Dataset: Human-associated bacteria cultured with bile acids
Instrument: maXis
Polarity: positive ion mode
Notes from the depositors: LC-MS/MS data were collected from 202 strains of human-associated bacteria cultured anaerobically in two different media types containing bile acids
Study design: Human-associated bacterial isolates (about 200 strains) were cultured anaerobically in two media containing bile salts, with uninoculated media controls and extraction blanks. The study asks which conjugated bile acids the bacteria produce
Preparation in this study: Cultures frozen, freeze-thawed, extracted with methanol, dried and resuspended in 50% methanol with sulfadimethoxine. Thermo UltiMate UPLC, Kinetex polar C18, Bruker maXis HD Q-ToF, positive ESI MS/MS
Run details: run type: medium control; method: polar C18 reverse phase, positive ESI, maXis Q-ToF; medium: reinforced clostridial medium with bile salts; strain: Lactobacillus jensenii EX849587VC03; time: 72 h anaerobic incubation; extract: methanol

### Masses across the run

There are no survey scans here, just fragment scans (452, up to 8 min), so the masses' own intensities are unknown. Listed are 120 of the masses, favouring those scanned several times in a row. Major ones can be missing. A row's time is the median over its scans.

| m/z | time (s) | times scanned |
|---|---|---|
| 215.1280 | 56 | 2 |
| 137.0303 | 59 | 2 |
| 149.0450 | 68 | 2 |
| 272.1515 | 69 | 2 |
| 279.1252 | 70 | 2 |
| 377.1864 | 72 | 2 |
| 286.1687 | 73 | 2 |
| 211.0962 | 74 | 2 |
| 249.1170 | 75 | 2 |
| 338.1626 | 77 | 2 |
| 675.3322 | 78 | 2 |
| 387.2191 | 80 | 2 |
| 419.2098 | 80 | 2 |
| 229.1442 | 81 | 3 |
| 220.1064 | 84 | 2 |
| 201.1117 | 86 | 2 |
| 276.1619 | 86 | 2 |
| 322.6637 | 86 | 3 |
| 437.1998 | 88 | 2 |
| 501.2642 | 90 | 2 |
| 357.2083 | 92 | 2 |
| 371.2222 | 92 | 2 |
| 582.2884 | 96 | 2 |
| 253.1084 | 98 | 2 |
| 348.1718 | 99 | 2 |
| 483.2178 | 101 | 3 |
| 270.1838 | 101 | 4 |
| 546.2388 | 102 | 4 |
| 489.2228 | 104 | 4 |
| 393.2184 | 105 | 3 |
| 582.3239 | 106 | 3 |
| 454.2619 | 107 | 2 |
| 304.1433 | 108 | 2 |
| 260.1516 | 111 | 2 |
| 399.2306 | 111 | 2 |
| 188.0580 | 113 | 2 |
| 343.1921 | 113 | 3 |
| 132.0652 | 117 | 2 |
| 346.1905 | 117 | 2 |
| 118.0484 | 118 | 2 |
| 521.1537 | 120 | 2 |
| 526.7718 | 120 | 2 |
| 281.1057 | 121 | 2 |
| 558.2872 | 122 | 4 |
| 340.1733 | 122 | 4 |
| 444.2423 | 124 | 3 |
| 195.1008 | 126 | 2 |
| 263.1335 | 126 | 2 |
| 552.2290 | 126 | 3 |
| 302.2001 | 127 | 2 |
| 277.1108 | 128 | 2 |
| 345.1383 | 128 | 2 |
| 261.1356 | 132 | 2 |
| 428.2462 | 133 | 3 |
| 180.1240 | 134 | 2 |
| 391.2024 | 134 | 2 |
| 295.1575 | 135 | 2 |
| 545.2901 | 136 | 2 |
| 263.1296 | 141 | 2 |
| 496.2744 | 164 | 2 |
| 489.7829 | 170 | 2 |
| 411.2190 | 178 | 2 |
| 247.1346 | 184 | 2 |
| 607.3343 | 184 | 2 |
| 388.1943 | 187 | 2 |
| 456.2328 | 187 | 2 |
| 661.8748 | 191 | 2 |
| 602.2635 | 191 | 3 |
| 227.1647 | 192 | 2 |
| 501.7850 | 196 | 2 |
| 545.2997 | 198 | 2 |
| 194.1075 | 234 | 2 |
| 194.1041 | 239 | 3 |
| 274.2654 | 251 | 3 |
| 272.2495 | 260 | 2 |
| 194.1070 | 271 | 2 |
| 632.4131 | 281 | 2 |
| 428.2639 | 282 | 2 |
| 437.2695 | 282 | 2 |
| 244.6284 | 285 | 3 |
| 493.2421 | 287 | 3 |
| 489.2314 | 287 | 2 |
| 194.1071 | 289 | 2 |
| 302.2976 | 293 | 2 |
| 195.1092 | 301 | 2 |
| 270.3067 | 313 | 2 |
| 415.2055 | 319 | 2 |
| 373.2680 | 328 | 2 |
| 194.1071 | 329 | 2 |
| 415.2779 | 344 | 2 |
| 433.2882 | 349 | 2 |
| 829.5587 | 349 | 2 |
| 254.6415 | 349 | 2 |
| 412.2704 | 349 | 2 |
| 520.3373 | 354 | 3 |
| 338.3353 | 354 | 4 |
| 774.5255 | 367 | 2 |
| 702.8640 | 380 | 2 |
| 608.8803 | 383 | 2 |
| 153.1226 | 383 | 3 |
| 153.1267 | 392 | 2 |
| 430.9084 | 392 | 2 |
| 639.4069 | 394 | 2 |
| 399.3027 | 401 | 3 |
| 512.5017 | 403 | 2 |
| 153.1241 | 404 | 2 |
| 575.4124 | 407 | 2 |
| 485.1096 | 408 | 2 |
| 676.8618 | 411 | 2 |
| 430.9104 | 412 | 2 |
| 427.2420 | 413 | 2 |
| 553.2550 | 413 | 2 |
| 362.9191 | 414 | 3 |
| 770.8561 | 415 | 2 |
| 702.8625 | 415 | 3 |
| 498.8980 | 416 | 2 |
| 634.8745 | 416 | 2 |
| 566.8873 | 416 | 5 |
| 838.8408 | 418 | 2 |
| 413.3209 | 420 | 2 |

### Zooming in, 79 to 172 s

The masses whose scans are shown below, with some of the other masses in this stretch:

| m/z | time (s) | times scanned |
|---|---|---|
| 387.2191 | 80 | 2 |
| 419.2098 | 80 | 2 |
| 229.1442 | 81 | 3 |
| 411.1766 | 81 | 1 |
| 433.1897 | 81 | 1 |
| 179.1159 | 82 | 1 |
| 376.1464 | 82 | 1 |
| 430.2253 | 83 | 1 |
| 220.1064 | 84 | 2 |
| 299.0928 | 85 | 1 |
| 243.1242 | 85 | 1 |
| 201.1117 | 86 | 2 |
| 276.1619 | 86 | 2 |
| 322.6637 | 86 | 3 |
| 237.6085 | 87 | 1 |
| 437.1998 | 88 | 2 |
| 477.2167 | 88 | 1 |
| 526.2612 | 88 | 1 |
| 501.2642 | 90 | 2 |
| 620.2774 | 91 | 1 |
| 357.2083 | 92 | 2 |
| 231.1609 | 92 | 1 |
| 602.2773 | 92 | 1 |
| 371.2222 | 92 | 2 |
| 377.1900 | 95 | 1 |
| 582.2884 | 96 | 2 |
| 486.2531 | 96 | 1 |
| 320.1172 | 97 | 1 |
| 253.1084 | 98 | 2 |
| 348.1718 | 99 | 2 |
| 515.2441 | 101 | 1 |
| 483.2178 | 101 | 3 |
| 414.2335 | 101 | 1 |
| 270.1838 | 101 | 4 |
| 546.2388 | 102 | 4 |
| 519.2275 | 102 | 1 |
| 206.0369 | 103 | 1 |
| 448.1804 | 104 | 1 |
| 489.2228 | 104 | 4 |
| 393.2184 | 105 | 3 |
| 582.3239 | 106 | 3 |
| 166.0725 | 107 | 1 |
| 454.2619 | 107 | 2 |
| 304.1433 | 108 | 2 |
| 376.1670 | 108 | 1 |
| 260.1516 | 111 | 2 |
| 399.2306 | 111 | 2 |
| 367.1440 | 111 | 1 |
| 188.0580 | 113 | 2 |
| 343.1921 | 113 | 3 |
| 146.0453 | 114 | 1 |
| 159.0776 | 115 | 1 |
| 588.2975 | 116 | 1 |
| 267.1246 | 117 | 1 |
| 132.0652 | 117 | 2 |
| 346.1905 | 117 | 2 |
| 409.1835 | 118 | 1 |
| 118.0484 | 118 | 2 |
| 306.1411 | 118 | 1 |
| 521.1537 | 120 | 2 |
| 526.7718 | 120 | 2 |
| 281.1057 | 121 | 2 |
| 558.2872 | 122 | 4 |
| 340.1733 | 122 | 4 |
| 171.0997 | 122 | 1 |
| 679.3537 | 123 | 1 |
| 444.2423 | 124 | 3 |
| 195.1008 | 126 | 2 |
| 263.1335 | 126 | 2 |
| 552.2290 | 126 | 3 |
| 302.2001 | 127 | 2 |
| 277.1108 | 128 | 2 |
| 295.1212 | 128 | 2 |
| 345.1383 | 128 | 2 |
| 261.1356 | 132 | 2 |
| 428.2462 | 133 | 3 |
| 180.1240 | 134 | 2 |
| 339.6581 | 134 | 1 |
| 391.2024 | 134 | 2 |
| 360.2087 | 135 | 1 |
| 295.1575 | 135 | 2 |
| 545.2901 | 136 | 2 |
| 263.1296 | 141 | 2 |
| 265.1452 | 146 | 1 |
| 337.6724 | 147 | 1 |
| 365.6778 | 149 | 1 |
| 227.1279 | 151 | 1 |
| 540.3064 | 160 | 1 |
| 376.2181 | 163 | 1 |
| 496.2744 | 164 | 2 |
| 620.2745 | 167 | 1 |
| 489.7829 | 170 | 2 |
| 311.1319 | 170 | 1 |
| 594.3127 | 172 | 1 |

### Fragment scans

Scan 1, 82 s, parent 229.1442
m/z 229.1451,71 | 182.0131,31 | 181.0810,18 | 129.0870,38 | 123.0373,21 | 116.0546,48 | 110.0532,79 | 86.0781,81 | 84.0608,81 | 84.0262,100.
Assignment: Formula: undetermined. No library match.

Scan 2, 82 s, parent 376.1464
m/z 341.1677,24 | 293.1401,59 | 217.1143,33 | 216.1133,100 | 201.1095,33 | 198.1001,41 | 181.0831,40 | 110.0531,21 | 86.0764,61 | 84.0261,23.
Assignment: Formula: undetermined. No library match.

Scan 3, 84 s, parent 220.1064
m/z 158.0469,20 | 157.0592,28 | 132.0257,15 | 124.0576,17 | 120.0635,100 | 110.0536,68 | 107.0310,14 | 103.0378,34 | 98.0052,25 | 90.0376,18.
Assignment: Formula: undetermined. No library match.

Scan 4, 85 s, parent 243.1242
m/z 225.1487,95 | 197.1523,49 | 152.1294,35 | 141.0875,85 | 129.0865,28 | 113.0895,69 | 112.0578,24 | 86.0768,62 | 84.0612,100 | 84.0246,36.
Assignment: Formula: undetermined. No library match.

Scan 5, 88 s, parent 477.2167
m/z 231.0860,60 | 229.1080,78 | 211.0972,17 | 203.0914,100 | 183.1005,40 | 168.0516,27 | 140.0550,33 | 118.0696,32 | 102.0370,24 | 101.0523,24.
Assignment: Ion formula probably C19H33N4O10+. This scan alone may not settle the call.
Annotated peaks:
  140.0550 C3H10NO5+
  203.0914 C9H15O5+
  231.0860 C10H15O6+

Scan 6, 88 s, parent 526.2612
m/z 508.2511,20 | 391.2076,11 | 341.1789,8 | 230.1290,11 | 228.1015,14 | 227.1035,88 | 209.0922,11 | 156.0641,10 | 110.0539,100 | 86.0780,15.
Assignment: Ion formula C22H36N7O8+; adduct and structure open. Class: Polypeptides. This scan alone may not settle the call.
Annotated peaks:
  156.0641 C5H8N4O2+•
  209.0922 C10H13N2O3+
  228.1015 C14H14NO2+
  230.1290 C13H16N3O+
  341.1789 C10H25N6O7+ loss of C12H11NO
  508.2511 C22H34N7O7+ loss of H2O

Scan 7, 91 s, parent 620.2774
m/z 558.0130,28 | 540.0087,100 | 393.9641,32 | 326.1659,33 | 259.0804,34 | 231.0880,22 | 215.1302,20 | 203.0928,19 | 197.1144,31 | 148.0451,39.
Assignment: Ion formula C25H42N5O13+; adduct and structure open. This scan alone may not settle the call. Some main peaks are unassigned, so the spectrum may be mixed.

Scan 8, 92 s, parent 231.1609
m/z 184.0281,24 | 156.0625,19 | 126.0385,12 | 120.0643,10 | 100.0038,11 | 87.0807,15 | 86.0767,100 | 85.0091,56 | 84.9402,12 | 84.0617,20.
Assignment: Formula: undetermined. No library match.

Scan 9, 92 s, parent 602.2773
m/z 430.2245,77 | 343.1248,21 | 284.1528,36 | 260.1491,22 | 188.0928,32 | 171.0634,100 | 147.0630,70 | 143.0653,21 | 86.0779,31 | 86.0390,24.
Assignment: Ion C24H40N7O11+, likely [M+H]+ of C24H39N7O11; structure open. Class: Carboxylic acids and derivatives. This scan alone may not settle the call.
Annotated peaks:
  284.1528 C17H20N2O2+•
  430.2245 C13H32N7O9+ loss of C11H8O2

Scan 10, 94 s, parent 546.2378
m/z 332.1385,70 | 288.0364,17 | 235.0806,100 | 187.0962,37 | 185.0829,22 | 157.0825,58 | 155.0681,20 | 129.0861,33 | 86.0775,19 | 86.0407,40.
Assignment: Ion formula probably C22H36N5O11+. This scan alone may not settle the call.
Annotated peaks:
  155.0681 C6H9N3O2+•
  185.0829 C10H9N4+
  187.0962 C9H15O4+
  235.0806 C9H15O7+
  332.1385 C17H20N2O5+•

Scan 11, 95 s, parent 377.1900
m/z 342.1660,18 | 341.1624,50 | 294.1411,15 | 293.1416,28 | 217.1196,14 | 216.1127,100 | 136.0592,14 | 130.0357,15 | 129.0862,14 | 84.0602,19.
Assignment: Ion formula probably C16H29N2O8+. This scan alone may not settle the call.

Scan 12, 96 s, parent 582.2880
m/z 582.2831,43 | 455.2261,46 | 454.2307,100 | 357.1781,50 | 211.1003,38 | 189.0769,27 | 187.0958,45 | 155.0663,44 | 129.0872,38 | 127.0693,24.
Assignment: Ion formula probably C25H40N7O9+. This scan alone may not settle the call.
Annotated peaks:
  155.0663 C3H11N2O5+
  187.0958 C9H15O4+
  189.0769 C9H9N4O+
  211.1003 C14H13NO+•
  454.2307 C20H32N5O7+ loss of C5H8N2O2
  582.2831 C25H40N7O9+ precursor

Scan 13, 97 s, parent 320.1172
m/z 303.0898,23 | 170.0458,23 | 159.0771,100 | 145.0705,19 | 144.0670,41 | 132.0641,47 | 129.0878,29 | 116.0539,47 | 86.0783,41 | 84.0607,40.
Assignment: Losses from the precursor: NH3 to 303.0898. Formula: undetermined. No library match.

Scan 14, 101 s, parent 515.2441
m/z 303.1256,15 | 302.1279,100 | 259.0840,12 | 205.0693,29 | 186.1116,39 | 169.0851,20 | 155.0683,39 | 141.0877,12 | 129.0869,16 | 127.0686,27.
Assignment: Ion C21H35N6O9+, likely [M+H]+ of C21H34N6O9; structure open. This scan alone may not settle the call.
Annotated peaks:
  169.0851 C9H13O3+
  186.1116 C9H16NO3+
  303.1256 C6H19N6O8+

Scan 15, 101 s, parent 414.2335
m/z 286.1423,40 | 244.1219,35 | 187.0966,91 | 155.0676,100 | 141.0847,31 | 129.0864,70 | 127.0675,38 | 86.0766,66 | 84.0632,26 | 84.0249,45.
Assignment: Ion formula probably C18H32N5O6+. This scan alone may not settle the call.

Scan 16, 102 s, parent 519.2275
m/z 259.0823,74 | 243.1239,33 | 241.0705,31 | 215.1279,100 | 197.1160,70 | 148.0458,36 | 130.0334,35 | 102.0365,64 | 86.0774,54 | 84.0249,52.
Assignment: Ion C21H35N4O11+, likely [M+H]+ of C21H34N4O11; structure open. This scan alone may not settle the call.

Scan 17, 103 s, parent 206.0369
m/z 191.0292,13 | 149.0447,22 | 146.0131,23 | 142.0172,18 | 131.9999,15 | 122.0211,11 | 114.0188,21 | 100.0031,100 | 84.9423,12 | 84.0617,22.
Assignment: Formula: undetermined. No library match.

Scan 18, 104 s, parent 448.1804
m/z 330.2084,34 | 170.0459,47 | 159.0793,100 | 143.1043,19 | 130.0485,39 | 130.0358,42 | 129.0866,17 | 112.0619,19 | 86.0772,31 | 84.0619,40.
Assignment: Ion formula probably C20H26N5O7+. This scan alone may not settle the call.
Annotated peaks:
  159.0793 C9H9N3+•
Candidates for C20H25N5O7 [M+H]+, with the chance of each:
  12% NC(=O)CCC(NC(=O)C(CC(=O)O)NC(=O)C(N)Cc1c[nH]c2ccccc12)C(=O)O
  5% NC(=O)CC(NC(=O)C(CCC(=O)O)NC(=O)C(N)Cc1c[nH]c2ccccc12)C(=O)O
  3% NC(=O)CCC(NC(=O)C(Cc1c[nH]c2ccccc12)NC(=O)C(N)CC(=O)O)C(=O)O
  80% other

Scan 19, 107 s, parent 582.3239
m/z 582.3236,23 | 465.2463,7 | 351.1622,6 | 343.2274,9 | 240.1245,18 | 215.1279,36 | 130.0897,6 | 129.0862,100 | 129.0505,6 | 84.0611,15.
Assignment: Ion formula probably C26H44N7O8+. This scan alone may not settle the call.

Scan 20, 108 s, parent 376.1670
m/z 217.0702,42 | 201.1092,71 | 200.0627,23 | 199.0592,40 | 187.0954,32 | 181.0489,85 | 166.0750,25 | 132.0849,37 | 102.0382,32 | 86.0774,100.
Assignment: Ion formula probably C19H23FN3O4+.

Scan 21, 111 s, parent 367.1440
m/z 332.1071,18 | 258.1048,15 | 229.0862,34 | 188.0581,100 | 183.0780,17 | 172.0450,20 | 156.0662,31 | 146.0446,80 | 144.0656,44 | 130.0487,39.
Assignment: Losses from the precursor: H2O + NH3 to 332.1071. Fragments with one fitting formula: 156.0662 C7H10NO3+, 144.0656 C6H10NO3+. Formula candidates: C16H23N4O4S+, score 0.17. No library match.

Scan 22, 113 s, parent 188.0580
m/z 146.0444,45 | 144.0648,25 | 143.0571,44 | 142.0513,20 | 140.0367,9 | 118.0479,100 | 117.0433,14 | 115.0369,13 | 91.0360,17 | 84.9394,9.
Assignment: Losses from the precursor: CH2O2 to 142.0513. Formula: undetermined. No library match.

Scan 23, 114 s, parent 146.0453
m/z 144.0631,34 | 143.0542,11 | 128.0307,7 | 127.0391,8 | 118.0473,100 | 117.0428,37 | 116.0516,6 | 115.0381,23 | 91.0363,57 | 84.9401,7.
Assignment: Fragments with one fitting formula: 115.0381 C5H7O3+. Formula: undetermined. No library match.

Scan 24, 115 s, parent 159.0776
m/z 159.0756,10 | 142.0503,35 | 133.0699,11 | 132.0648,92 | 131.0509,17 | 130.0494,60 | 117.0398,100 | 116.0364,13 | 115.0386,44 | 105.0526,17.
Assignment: Losses from the precursor: NH3 to 142.0503. Fragments with one fitting formula: 142.0503 C6H8NO3+, 132.0648 C5H10NO3+, 130.0494 C5H8NO3+, 115.0386 C5H7O3+. Formula: undetermined. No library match.

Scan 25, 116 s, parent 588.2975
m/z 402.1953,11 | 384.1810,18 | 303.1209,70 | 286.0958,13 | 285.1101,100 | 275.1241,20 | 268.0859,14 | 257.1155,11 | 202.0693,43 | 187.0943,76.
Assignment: Ion formula probably C24H42N7O10+. This scan alone may not settle the call.
Annotated peaks:
  257.1155 C12H13N6O+
  268.0859 C18H10N3+
  285.1101 C13H13N6O2+
  402.1953 C11H28N7O9+ loss of C13H14O

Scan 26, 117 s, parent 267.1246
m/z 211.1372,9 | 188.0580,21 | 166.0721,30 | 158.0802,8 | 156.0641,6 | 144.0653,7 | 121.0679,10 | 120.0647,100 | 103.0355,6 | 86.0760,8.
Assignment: Formula: undetermined. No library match.

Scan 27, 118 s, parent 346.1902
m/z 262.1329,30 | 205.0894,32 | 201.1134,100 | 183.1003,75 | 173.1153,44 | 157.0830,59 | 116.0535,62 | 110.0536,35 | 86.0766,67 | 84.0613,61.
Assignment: Formula: undetermined. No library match.

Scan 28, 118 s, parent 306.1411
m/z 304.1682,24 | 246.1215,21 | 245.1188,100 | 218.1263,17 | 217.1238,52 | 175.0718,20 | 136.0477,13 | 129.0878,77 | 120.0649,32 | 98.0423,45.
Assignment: Fragments with one fitting formula: 120.0649 C4H10NO3+. Formula: undetermined. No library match.

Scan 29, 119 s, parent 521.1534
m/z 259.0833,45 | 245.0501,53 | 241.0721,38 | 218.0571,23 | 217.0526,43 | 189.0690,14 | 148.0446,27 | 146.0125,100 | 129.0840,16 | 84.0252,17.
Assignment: Formula: undetermined. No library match.

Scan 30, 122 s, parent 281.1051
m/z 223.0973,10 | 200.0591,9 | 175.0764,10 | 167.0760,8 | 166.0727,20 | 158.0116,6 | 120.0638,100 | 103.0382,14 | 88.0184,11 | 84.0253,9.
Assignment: Likely magnesium adduct ion: MgC11H19N3O2S+.

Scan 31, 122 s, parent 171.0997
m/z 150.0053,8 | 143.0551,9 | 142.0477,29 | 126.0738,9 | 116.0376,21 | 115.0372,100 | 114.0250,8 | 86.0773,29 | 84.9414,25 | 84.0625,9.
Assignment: Ion formula probably C7H16NaO3+. This scan alone may not settle the call.

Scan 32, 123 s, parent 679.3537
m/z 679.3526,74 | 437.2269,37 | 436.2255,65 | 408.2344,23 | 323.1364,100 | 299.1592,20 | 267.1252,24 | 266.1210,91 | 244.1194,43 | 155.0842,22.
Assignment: Ion formula probably C29H47N10O9+. This scan alone may not settle the call.
Candidates for C29H46N10O9 [M+H]+, with the chance of each:
  25% CC(C)CC(NC(=O)CNC(=O)C(CCC(N)=O)NC(=O)C(N)Cc1cnc[nH]1)C(=O)N1CCCC1C(=O)NC(CCC(N)=O)C(=O)O
  4% CC(NC(=O)C(NC(=O)C(Cc1cnc[nH]1)NC(=O)C(N)CCC(N)=O)C(C)C)C(=O)N1CCCC1C(=O)NC(CCC(N)=O)C(=O)O (in silico)
  71% other

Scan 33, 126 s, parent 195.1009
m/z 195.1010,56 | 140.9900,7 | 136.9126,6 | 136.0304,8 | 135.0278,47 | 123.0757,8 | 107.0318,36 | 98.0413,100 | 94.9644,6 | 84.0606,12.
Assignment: Ion formula probably C11H15O3+. This scan alone may not settle the call. Some main peaks are unassigned, so the spectrum may be mixed.

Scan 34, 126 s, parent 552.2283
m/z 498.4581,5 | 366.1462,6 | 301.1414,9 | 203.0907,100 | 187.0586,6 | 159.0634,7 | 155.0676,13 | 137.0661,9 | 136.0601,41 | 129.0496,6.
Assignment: Ion C24H34N5O10+, likely [M+H]+ of C24H33N5O10; structure open. Class: Polypeptides. This scan alone may not settle the call.
Annotated peaks:
  136.0601 C4H10NO4+
  203.0907 C9H15O5+
Candidates for C24H33N5O10 [M+H]+, with the chance of each:
  44% CC(NC(=O)C(N)CC(=O)O)C(=O)NC(Cc1ccc(O)cc1)C(=O)N1CCCC1C(=O)NC(CO)C(=O)O
  56% other

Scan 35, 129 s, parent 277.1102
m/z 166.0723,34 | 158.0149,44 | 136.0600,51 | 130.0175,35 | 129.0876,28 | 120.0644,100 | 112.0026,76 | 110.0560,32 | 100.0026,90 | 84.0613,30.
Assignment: Formula: undetermined. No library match.

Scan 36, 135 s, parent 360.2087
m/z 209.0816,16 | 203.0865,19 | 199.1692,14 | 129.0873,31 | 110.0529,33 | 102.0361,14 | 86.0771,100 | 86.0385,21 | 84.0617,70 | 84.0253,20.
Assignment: Formula: undetermined. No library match.

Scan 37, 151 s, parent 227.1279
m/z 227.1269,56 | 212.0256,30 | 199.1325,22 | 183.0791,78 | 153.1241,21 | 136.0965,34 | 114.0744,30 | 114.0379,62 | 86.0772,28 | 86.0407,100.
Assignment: Ion formula probably C12H19O4+. The call may need more than this one scan. Some main peaks are unassigned, so the spectrum may be mixed.

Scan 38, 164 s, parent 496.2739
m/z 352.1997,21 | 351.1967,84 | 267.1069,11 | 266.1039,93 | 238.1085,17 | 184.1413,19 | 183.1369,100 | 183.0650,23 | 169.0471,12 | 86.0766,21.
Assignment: Ion formula probably C23H38N5O7+. This scan alone may not settle the call.
Annotated peaks:
  169.0471 C6H7N3O3+•
  183.0650 C9H11O4+
  266.1039 C14H12N5O+

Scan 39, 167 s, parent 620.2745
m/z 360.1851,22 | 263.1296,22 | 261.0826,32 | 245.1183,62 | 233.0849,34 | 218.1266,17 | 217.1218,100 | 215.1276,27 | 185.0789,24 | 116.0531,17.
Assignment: Ion C29H42N5O8S+, likely [M+H]+ of C29H41N5O8S; structure open. Class: Polypeptides. This scan alone may not settle the call.
Annotated peaks:
  116.0531 C5H10NS+
  185.0789 C7H11N3O3+•
  215.1276 C11H19O4+
  217.1218 C14H17O2+
  245.1183 C15H17O3+
  261.0826 C8H13N4O6+
Candidates for C29H41N5O8S [M+H]+, with the chance of each:
  10% CSCCC(NC(=O)C(N)CCC(=O)O)C(=O)N1CCCC1C(=O)NC(Cc1ccccc1)C(=O)N1CCCC1C(=O)O (in silico)
  90% other

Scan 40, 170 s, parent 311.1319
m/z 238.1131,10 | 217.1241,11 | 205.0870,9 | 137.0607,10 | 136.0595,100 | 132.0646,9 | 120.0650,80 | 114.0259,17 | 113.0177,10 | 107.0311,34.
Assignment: Fragments with one fitting formula: 132.0646 C5H10NO3+, 120.0650 C4H10NO3+. Formula: undetermined. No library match.

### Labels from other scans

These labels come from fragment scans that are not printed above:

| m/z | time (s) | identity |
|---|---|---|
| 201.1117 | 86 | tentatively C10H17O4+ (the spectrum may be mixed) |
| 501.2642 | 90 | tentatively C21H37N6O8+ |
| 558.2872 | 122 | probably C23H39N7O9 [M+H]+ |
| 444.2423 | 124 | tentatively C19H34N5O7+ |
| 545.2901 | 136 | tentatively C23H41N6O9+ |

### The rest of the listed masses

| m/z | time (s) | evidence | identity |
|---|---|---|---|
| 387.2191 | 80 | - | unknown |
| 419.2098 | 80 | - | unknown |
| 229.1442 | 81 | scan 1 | unknown |
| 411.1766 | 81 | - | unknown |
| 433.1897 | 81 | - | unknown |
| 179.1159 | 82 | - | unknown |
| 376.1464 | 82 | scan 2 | unknown |
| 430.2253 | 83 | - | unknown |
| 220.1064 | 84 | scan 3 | unknown |
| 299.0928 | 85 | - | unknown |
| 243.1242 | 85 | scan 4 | unknown |
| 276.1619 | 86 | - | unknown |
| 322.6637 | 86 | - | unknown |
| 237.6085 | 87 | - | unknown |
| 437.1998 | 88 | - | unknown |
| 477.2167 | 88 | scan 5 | tentatively C19H33N4O10+ |
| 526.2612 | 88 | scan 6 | probably C22H36N7O8+ |
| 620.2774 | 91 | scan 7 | probably C25H42N5O13+ (the spectrum may be mixed) |
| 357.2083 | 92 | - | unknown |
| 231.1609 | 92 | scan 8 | unknown |
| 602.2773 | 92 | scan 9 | probably C24H39N7O11 [M+H]+ |
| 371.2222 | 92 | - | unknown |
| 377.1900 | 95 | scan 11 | tentatively C16H29N2O8+ |
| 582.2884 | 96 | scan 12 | tentatively C25H40N7O9+ |
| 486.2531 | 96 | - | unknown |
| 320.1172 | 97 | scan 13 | unknown |
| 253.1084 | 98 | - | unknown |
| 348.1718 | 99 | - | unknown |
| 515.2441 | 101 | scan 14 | probably C21H34N6O9 [M+H]+ |
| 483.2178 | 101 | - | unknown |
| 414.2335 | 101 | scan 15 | tentatively C18H32N5O6+ |
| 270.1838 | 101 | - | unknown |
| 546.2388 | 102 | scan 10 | tentatively C22H36N5O11+ |
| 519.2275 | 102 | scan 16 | probably C21H34N4O11 [M+H]+ |
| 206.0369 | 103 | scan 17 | unknown |
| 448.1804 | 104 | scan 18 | tentatively C20H26N5O7+ |
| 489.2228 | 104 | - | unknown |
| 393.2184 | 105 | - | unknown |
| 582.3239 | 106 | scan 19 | tentatively C26H44N7O8+ |
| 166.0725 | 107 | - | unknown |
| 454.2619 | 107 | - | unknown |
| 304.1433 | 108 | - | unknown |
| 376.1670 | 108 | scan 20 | tentatively C19H23FN3O4+ |
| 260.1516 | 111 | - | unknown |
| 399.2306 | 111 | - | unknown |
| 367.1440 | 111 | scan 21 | unknown |
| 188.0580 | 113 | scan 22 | unknown |
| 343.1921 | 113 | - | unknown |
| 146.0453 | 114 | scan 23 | unknown |
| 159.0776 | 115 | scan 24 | unknown |
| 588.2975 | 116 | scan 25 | tentatively C24H42N7O10+ |
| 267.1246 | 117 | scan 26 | unknown |
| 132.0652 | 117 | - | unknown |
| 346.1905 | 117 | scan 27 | unknown |
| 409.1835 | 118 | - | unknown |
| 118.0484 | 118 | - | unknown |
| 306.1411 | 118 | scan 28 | unknown |
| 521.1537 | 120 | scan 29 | unknown |
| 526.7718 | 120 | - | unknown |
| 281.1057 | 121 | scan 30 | probably a magnesium adduct ion |
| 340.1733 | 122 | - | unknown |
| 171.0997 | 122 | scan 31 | tentatively C7H16NaO3+ |
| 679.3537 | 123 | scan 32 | tentatively C29H47N10O9+ |
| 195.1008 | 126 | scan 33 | tentatively C11H15O3+ (the spectrum may be mixed) |
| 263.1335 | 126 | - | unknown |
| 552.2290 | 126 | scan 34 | probably C24H33N5O10 [M+H]+ |
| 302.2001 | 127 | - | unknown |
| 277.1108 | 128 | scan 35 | unknown |
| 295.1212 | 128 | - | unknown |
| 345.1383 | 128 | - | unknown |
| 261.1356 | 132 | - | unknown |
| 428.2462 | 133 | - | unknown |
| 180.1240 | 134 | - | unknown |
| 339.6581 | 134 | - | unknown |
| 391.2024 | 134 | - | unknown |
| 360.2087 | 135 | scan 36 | unknown |
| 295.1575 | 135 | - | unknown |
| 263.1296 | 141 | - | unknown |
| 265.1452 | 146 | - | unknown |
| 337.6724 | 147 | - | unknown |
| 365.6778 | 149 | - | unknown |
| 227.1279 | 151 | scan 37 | tentatively C12H19O4+ (the spectrum may be mixed) |
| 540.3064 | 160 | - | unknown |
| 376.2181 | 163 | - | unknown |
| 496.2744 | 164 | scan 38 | tentatively C23H38N5O7+ |
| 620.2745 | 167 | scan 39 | probably C29H41N5O8S [M+H]+ |
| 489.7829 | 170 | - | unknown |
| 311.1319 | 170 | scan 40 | unknown |
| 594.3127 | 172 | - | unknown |